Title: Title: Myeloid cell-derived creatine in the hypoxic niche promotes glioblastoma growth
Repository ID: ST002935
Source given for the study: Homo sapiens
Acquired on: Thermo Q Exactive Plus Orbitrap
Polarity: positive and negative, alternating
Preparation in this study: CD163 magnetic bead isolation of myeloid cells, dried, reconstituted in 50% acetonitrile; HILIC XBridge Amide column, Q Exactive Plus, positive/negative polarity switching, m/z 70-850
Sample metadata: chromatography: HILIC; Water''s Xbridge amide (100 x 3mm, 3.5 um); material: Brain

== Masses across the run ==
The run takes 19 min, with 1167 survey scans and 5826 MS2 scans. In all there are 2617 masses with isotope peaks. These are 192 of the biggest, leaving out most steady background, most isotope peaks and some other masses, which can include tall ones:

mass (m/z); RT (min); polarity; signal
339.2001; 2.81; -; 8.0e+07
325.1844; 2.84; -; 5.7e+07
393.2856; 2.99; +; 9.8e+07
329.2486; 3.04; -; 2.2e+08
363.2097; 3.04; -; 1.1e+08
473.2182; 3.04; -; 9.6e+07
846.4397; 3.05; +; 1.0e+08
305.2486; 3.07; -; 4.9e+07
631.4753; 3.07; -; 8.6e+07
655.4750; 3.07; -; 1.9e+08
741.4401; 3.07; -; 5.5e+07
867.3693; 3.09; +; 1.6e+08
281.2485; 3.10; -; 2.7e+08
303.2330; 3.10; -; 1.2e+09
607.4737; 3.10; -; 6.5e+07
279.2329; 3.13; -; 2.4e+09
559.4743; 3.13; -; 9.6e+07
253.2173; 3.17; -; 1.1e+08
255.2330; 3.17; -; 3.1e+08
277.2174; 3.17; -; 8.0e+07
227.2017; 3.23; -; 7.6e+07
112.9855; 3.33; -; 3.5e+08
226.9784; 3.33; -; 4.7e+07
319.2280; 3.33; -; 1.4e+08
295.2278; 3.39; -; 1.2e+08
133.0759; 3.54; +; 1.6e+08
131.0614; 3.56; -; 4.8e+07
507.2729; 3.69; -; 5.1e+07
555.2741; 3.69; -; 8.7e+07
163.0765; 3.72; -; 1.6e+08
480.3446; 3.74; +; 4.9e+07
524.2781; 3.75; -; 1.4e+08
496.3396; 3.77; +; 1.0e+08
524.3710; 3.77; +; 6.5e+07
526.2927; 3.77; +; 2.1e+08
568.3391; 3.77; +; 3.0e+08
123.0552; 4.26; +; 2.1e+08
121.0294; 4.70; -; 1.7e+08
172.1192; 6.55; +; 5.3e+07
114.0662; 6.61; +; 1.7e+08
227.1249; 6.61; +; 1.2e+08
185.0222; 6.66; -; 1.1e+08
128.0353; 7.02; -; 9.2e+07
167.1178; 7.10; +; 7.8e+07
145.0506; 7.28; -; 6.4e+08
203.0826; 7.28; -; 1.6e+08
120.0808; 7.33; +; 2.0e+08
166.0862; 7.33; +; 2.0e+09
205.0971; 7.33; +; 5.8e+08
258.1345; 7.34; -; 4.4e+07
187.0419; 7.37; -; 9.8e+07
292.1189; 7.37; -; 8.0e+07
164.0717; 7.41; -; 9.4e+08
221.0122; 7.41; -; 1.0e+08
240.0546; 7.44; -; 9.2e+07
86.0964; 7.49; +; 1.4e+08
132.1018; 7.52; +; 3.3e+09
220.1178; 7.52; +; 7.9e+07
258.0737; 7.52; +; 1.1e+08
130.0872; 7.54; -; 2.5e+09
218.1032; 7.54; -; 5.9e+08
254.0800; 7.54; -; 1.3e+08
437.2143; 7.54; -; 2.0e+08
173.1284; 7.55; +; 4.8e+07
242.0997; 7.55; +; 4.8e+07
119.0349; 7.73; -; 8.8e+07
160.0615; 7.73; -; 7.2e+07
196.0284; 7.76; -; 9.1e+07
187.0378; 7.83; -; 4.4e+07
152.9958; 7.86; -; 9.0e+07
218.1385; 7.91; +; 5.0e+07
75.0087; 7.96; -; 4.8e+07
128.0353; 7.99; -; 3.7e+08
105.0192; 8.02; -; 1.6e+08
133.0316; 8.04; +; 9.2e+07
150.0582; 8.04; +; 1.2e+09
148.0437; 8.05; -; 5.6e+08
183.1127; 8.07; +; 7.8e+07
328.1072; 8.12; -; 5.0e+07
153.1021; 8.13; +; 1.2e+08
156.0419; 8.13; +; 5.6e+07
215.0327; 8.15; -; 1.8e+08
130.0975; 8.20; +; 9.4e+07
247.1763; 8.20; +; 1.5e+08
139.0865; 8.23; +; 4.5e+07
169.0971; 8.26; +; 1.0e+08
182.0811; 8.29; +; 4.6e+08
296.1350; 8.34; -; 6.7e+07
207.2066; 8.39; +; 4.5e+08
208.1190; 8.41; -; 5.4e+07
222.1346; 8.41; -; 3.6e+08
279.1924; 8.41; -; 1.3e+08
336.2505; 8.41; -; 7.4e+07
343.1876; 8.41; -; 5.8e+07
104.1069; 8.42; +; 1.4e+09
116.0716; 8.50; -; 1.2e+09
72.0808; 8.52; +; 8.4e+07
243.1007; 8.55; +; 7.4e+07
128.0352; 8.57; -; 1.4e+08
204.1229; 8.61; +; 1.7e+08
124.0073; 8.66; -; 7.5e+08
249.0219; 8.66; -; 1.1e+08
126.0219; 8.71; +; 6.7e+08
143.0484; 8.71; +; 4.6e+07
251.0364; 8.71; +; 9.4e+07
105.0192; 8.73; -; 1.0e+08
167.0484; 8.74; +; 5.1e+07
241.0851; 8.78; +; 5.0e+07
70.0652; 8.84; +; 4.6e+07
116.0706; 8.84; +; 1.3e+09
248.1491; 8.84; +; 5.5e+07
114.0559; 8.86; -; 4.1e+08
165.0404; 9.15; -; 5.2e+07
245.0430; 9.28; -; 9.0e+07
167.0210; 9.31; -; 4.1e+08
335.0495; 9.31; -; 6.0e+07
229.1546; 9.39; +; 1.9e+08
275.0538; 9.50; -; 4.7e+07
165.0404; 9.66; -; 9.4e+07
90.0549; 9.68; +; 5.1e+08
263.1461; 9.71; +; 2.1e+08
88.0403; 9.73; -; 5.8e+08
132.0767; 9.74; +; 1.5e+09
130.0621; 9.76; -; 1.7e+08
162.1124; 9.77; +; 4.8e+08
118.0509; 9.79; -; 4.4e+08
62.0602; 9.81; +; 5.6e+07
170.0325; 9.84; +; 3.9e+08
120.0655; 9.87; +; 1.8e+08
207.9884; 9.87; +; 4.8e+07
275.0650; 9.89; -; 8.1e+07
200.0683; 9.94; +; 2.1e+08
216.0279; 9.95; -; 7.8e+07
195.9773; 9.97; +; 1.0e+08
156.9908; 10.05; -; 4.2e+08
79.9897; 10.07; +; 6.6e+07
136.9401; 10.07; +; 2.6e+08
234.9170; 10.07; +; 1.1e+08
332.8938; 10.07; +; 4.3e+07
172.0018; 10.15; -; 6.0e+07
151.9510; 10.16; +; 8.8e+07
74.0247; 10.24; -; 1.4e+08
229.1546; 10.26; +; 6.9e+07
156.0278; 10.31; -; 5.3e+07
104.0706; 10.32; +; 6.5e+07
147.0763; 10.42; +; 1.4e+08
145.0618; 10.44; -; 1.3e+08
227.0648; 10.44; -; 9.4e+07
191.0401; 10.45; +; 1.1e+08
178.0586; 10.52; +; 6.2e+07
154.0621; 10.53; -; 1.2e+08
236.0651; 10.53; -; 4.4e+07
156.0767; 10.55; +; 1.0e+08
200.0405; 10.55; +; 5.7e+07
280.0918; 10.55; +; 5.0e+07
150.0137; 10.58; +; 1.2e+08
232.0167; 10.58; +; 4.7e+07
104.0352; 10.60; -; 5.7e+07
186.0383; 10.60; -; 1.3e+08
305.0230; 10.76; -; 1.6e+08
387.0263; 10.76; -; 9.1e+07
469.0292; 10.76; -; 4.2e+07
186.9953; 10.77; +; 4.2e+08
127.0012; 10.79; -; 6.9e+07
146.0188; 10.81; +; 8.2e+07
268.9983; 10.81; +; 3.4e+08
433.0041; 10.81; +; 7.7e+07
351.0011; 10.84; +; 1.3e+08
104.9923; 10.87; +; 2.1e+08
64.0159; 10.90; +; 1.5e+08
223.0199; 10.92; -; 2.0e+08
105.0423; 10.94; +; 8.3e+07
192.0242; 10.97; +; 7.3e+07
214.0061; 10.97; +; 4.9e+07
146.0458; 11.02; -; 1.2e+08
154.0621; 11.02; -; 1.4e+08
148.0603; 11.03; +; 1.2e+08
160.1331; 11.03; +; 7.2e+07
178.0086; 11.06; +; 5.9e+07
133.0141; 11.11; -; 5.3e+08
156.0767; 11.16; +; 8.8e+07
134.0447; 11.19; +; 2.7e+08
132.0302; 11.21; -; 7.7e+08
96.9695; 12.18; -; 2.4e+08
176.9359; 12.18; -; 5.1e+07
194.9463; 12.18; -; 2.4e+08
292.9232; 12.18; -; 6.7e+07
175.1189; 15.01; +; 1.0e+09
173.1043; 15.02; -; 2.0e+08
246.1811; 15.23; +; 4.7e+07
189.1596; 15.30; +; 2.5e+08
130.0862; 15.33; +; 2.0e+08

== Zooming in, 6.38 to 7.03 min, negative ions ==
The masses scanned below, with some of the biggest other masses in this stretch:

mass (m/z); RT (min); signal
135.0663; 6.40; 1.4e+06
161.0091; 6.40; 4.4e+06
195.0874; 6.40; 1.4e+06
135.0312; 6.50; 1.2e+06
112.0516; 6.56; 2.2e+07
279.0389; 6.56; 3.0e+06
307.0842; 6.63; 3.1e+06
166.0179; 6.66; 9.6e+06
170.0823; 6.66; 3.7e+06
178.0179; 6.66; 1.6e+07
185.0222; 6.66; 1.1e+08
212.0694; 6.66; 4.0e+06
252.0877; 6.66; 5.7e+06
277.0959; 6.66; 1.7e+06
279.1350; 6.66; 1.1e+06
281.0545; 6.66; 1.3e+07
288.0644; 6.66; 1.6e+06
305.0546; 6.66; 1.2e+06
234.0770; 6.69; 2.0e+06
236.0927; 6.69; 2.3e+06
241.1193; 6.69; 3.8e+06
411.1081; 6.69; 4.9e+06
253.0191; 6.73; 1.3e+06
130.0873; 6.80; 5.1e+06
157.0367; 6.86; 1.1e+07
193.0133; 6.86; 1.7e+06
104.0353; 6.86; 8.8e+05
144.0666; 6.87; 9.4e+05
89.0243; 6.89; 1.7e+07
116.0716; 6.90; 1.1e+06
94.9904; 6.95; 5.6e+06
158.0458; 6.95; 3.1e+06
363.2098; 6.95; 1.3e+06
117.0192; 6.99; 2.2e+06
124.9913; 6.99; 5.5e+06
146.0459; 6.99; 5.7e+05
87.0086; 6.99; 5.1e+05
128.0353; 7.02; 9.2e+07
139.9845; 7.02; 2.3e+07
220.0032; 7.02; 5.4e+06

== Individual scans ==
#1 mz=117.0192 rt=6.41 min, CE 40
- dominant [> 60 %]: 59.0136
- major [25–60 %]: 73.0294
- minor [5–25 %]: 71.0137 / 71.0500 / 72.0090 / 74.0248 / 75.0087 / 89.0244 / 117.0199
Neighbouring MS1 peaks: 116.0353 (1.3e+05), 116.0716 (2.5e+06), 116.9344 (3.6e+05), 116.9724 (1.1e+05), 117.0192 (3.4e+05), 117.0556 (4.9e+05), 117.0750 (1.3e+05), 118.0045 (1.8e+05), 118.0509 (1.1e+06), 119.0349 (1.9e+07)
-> Ion formula C4H5O4-; adduct and structure open. (p = 1.00).
Peak assignments:
117.0199 = precursor
89.0244 = C3H5O3- (loss of CO)
75.0087 = C2H3O3- (loss of C2H2O)
73.0294 = C3H5O2- (loss of CO2)
71.0137 = C3H3O2- (loss of CH2O2)
59.0136 = C2H3O2- (loss of C2H2O2)

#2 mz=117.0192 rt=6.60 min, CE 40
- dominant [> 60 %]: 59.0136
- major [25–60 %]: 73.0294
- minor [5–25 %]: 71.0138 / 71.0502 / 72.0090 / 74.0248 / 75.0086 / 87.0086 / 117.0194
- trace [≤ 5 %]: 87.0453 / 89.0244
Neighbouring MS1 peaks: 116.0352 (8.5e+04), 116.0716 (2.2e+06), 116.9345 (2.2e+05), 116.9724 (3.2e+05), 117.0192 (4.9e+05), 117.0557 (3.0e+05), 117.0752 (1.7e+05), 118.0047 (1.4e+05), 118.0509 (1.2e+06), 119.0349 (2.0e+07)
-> Ion formula C4H5O4-; adduct and structure open. (p = 1.00).
Peak assignments:
117.0194 = precursor
89.0244 = C3H5O3- (loss of CO)
87.0086 = C3H3O3- (loss of CH2O)
75.0086 = C2H3O3- (loss of C2H2O)
73.0294 = C3H5O2- (loss of CO2)
71.0138 = C3H3O2- (loss of CH2O2)
59.0136 = C2H3O2- (loss of C2H2O2)

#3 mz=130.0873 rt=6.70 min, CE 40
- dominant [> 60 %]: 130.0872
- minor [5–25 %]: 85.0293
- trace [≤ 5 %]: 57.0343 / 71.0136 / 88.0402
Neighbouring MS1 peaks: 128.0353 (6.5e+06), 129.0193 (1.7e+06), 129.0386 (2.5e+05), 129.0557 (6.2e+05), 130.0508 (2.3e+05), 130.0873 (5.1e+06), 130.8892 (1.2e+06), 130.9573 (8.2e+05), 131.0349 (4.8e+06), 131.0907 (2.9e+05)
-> Ion formula C6H12NO2-; adduct and structure open. (p = 0.99).
Peak assignments:
130.0872 = precursor
88.0402 = C3H6NO2- (loss of C3H6)
85.0293 = C4H5O2- (loss of C2H7N)
71.0136 = C3H3O2- (loss of C3H9N)
57.0343 = C3H5O- (loss of C3H7NO)

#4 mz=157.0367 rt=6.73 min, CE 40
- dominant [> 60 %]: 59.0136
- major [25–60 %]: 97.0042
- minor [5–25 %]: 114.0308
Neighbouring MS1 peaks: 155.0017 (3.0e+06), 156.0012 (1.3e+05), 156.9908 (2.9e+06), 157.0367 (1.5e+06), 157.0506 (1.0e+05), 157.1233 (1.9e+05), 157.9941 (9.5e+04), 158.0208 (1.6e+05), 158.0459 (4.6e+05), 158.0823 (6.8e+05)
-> Likely Allantoin, NC(=O)NC1N=C(O)N=C1O (C4H6N4O3, [M-H]-). (p = 0.80) The spectrum may be mixed.
Possible structures for C4H6N4O3 [M-H]- (probability):
Allantoin, NC(=O)NC1N=C(O)N=C1O: 0.80
(5-hydroxy-2-oxo-1H-imidazol-3-yl)urea, NC(=O)Nn1cc(O)[nH]c1=O: 0.03
not listed: 0.17
Peak assignments:
114.0308 = C3H4N3O2- (loss of HNCO)
97.0042 = C3HN2O2- (loss of CH4N2O)
59.0136 = C2H3O2- (loss of C2H2N4O)

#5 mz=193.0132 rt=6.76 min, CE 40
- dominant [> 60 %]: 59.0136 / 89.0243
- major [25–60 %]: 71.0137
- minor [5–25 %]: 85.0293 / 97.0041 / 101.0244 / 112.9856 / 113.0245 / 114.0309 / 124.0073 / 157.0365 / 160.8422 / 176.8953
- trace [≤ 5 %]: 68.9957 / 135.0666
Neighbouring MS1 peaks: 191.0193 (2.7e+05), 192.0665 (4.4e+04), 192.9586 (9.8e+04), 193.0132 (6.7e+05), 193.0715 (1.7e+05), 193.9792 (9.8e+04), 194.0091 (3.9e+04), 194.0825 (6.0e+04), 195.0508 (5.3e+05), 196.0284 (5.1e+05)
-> Elutes with scan 4, and together they fit one molecule, C4H6N4O3, as [M-H]- there and [M+Cl]- here. So this ion is probably C4H6ClN4O3-.
Possible structures for C4H6N4O3 [M+Cl]- (probability):
Allantoin, NC(=O)NC1N=C(O)N=C1O: 0.26
not listed: 0.74
Peak assignments:
157.0365 = C4H5N4O3- (loss of HCl)
114.0309 = C3H4N3O2- (loss of CH2ClNO)
97.0041 = C3HN2O2- (loss of CH5ClN2O)
59.0136 = C2H3O2-

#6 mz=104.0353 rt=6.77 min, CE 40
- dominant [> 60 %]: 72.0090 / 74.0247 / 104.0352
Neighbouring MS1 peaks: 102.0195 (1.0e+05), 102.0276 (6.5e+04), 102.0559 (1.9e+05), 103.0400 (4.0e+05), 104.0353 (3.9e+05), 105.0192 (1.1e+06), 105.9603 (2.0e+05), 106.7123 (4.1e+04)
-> [M-H]- of C3H7NO3; a weak lead is SERINE, NC(CO)C(=O)O or something close to it. (p = 0.62). Likely class: Carboxylic acids and derivatives.
Possible structures for C3H7NO3 [M-H]- (probability):
SERINE, NC(CO)C(=O)O: 0.44
not listed: 0.56
Peak assignments:
104.0352 = precursor
74.0247 = C2H4NO2- (loss of CH2O)
72.0090 = C2H2NO2- (loss of CH4O)

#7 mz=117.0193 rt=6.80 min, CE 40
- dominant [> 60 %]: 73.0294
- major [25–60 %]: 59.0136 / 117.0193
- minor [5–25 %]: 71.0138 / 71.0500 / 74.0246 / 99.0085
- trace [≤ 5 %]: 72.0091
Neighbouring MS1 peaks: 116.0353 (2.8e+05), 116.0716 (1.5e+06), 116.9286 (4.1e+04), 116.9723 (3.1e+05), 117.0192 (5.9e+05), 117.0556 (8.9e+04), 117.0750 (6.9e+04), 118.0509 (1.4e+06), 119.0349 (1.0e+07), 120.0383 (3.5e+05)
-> Ion formula C4H5O4-; adduct and structure open. (p = 1.00).
Peak assignments:
117.0193 = precursor
99.0085 = C4H3O3- (loss of H2O)
73.0294 = C3H5O2- (loss of CO2)
71.0138 = C3H3O2- (loss of CH2O2)
59.0136 = C2H3O2- (loss of C2H2O2)

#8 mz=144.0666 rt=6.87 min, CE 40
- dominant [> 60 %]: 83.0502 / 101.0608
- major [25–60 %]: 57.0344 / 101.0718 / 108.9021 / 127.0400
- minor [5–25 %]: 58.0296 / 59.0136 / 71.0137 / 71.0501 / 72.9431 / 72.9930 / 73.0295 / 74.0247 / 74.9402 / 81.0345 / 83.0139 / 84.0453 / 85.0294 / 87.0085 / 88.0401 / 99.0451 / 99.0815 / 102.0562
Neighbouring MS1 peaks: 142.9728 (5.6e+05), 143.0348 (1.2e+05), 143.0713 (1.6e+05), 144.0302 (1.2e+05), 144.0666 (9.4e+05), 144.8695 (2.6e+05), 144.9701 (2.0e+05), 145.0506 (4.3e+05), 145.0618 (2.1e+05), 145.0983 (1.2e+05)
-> Ion formula C6H10NO3-; adduct and structure open. (p = 0.99).
Peak assignments:
127.0400 = C6H7O3- (loss of NH3)
102.0562 = C4H8NO2- (loss of C2H2O)
101.0608 = C5H9O2- (loss of HNCO)
99.0451 = C5H7O2- (loss of CH3NO)
88.0401 = C3H6NO2- (loss of C3H4O)
87.0085 = C3H3O3- (loss of C3H7N)
85.0294 = C4H5O2- (loss of C2H5NO)
84.0453 = C4H6NO- (loss of C2H4O2)
83.0502 = C5H7O- (loss of CH3NO2)
83.0139 = C4H3O2- (loss of C2H7NO)
81.0345 = C5H5O- (loss of CH5NO2)
74.0247 = C2H4NO2- (loss of C4H6O)
73.0295 = C3H5O2- (loss of C3H5NO)
72.9930 = C2HO3- (loss of C4H9N)
71.0501 = C4H7O- (loss of C2H3NO2)
71.0137 = C3H3O2- (loss of C3H7NO)
59.0136 = C2H3O2- (loss of C4H7NO)
58.0296 = C2H4NO- (loss of C4H6O2)
57.0344 = C3H5O- (loss of C3H5NO2)

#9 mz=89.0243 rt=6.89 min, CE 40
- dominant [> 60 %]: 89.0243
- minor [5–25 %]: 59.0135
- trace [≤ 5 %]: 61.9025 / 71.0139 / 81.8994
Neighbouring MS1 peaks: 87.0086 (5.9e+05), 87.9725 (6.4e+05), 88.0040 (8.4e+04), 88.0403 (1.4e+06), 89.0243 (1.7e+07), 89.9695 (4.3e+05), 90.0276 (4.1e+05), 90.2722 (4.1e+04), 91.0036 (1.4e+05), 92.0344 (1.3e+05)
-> Likely formula C3H6O3 ([M-H]-, ion C3H5O3-). (p = 0.92).
Peak assignments:
89.0243 = precursor
71.0139 = C3H3O2- (loss of H2O)
59.0135 = C2H3O2- (loss of CH2O)

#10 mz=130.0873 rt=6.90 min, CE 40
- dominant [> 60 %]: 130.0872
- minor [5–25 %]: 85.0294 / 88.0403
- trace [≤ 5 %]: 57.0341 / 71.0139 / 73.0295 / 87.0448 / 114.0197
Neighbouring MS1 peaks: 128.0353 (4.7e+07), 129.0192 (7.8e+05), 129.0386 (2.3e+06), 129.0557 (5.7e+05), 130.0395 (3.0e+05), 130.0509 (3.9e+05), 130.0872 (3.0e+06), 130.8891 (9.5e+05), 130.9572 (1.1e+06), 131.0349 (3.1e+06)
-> Ion formula C6H12NO2-; adduct and structure open. (p = 1.00). Likely class: Carboxylic acids and derivatives.
Peak assignments:
130.0872 = precursor
88.0403 = C3H6NO2- (loss of C3H6)
87.0448 = C4H7O2- (loss of C2H5N)
85.0294 = C4H5O2- (loss of C2H7N)
73.0295 = C3H5O2- (loss of C3H7N)
71.0139 = C3H3O2- (loss of C3H9N)
57.0341 = C3H5O- (loss of C3H7NO)

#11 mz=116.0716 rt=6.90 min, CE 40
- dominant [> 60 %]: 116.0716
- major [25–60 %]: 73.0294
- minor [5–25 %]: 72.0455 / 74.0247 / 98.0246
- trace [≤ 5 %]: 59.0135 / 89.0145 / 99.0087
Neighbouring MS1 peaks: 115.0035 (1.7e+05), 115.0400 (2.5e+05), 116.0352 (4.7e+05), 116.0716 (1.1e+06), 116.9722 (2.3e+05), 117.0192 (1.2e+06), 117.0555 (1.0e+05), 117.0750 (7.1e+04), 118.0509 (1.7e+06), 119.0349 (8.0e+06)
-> Ion formula C5H10NO2-; adduct and structure open. (p = 1.00).
Peak assignments:
116.0716 = precursor
74.0247 = C2H4NO2- (loss of C3H6)
73.0294 = C3H5O2- (loss of C2H5N)
72.0455 = C3H6NO- (loss of C2H4O)
59.0135 = C2H3O2- (loss of C3H7N)

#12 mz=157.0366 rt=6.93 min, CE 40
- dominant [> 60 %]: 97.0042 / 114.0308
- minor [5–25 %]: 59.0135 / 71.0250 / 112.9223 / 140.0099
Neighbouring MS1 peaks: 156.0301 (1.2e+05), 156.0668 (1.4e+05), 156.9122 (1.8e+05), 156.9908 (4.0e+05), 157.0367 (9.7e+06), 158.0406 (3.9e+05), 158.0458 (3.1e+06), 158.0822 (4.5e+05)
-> Best structure, with high confidence: Allantoin, NC(=O)NC1N=C(O)N=C1O (C4H6N4O3, [M-H]-). (p = 0.95). Likely class: Azoles.
Possible structures for C4H6N4O3 [M-H]- (probability):
Allantoin, NC(=O)NC1N=C(O)N=C1O: 0.95
not listed: 0.05
Peak assignments:
140.0099 = C4H2N3O3- (loss of NH3)
114.0308 = C3H4N3O2- (loss of HNCO)
97.0042 = C3HN2O2- (loss of CH4N2O)
71.0250 = C2H3N2O- (loss of C2H2N2O2)
59.0135 = C2H3O2- (loss of C2H2N4O)

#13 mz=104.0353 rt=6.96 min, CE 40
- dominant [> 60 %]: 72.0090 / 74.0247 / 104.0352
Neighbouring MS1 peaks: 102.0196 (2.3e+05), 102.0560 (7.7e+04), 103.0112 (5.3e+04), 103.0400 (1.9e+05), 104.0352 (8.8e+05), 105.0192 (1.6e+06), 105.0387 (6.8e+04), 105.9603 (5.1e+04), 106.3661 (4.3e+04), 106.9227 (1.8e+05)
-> [M-H]- of C3H7NO3; a weak lead is SERINE, NC(CO)C(=O)O or something close to it. (p = 0.62). Likely class: Carboxylic acids and derivatives.
Possible structures for C3H7NO3 [M-H]- (probability):
SERINE, NC(CO)C(=O)O: 0.44
not listed: 0.56
Peak assignments:
104.0352 = precursor
74.0247 = C2H4NO2- (loss of CH2O)
72.0090 = C2H2NO2- (loss of CH4O)

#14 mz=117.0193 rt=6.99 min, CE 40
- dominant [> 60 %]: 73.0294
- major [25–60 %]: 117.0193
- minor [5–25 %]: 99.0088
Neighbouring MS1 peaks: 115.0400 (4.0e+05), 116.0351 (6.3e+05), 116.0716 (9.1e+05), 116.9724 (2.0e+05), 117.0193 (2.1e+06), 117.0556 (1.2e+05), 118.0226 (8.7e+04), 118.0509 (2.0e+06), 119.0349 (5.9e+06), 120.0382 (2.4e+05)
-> Ion formula C4H5O4-; adduct and structure open. (p = 1.00).
Peak assignments:
117.0193 = precursor
99.0088 = C4H3O3- (loss of H2O)
73.0294 = C3H5O2- (loss of CO2)

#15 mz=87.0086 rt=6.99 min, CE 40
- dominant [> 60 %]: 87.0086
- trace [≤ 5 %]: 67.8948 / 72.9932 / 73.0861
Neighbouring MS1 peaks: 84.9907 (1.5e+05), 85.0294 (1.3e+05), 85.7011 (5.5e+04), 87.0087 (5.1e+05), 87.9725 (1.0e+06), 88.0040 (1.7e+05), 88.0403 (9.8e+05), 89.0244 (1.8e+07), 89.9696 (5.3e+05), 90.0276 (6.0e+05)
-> Ion formula probably C3H3O3-.

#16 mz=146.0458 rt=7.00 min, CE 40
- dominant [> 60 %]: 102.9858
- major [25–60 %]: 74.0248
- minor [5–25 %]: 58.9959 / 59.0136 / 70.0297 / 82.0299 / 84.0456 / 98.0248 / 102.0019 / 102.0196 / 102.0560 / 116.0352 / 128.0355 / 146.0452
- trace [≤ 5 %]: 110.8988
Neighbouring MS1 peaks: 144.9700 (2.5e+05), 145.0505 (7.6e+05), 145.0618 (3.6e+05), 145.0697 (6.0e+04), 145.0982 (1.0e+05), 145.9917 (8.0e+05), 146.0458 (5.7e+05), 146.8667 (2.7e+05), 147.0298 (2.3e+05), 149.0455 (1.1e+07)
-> Ion formula C5H8NO4-; adduct and structure open. The spectrum may be mixed.

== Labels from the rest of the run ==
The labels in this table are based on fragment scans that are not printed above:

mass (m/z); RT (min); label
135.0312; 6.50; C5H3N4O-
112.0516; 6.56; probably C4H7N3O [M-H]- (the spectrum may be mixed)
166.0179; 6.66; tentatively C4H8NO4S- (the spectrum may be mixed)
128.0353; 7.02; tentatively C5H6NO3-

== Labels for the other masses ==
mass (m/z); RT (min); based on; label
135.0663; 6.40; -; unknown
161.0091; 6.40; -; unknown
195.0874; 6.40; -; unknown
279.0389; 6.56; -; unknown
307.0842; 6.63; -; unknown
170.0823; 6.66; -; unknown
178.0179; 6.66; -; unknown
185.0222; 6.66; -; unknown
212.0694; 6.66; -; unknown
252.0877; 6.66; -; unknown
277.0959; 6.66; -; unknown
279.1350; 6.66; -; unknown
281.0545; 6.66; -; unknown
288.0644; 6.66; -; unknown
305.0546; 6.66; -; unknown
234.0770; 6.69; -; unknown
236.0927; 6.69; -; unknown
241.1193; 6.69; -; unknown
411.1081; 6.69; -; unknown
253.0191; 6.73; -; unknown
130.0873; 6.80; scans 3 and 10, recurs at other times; C6H12NO2- (perhaps background, or a peak's tail)
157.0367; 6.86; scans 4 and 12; likely Allantoin, C4H6N4O3 [M-H]- (the spectrum may be mixed)
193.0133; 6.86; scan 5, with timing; probably [M+Cl]- of the molecule that gives 157.0367 (likely Allantoin)
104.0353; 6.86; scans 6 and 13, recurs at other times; tentatively SERINE or an isomer, C3H7NO3 [M-H]- (perhaps background, or a peak's tail)
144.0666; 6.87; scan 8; C6H10NO3-
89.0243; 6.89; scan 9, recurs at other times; probably C3H6O3 [M-H]- (perhaps background, or a peak's tail)
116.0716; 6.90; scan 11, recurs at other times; C5H10NO2- (perhaps background, or a peak's tail)
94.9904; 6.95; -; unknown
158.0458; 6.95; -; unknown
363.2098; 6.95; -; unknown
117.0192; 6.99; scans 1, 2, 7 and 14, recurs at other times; C4H5O4- (perhaps background, or a peak's tail)
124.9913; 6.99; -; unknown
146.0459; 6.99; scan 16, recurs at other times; probably C5H8NO4- (the spectrum may be mixed) (perhaps background, or a peak's tail)
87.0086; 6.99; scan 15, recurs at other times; tentatively C3H3O3- (perhaps background, or a peak's tail)
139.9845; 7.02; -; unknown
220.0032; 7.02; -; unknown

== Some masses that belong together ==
- At 6.86 min, 2 masses probably come from one molecule, likely Allantoin (C4H6N4O3): 157.0367 [M-H]- and 193.0133 [M+Cl]-.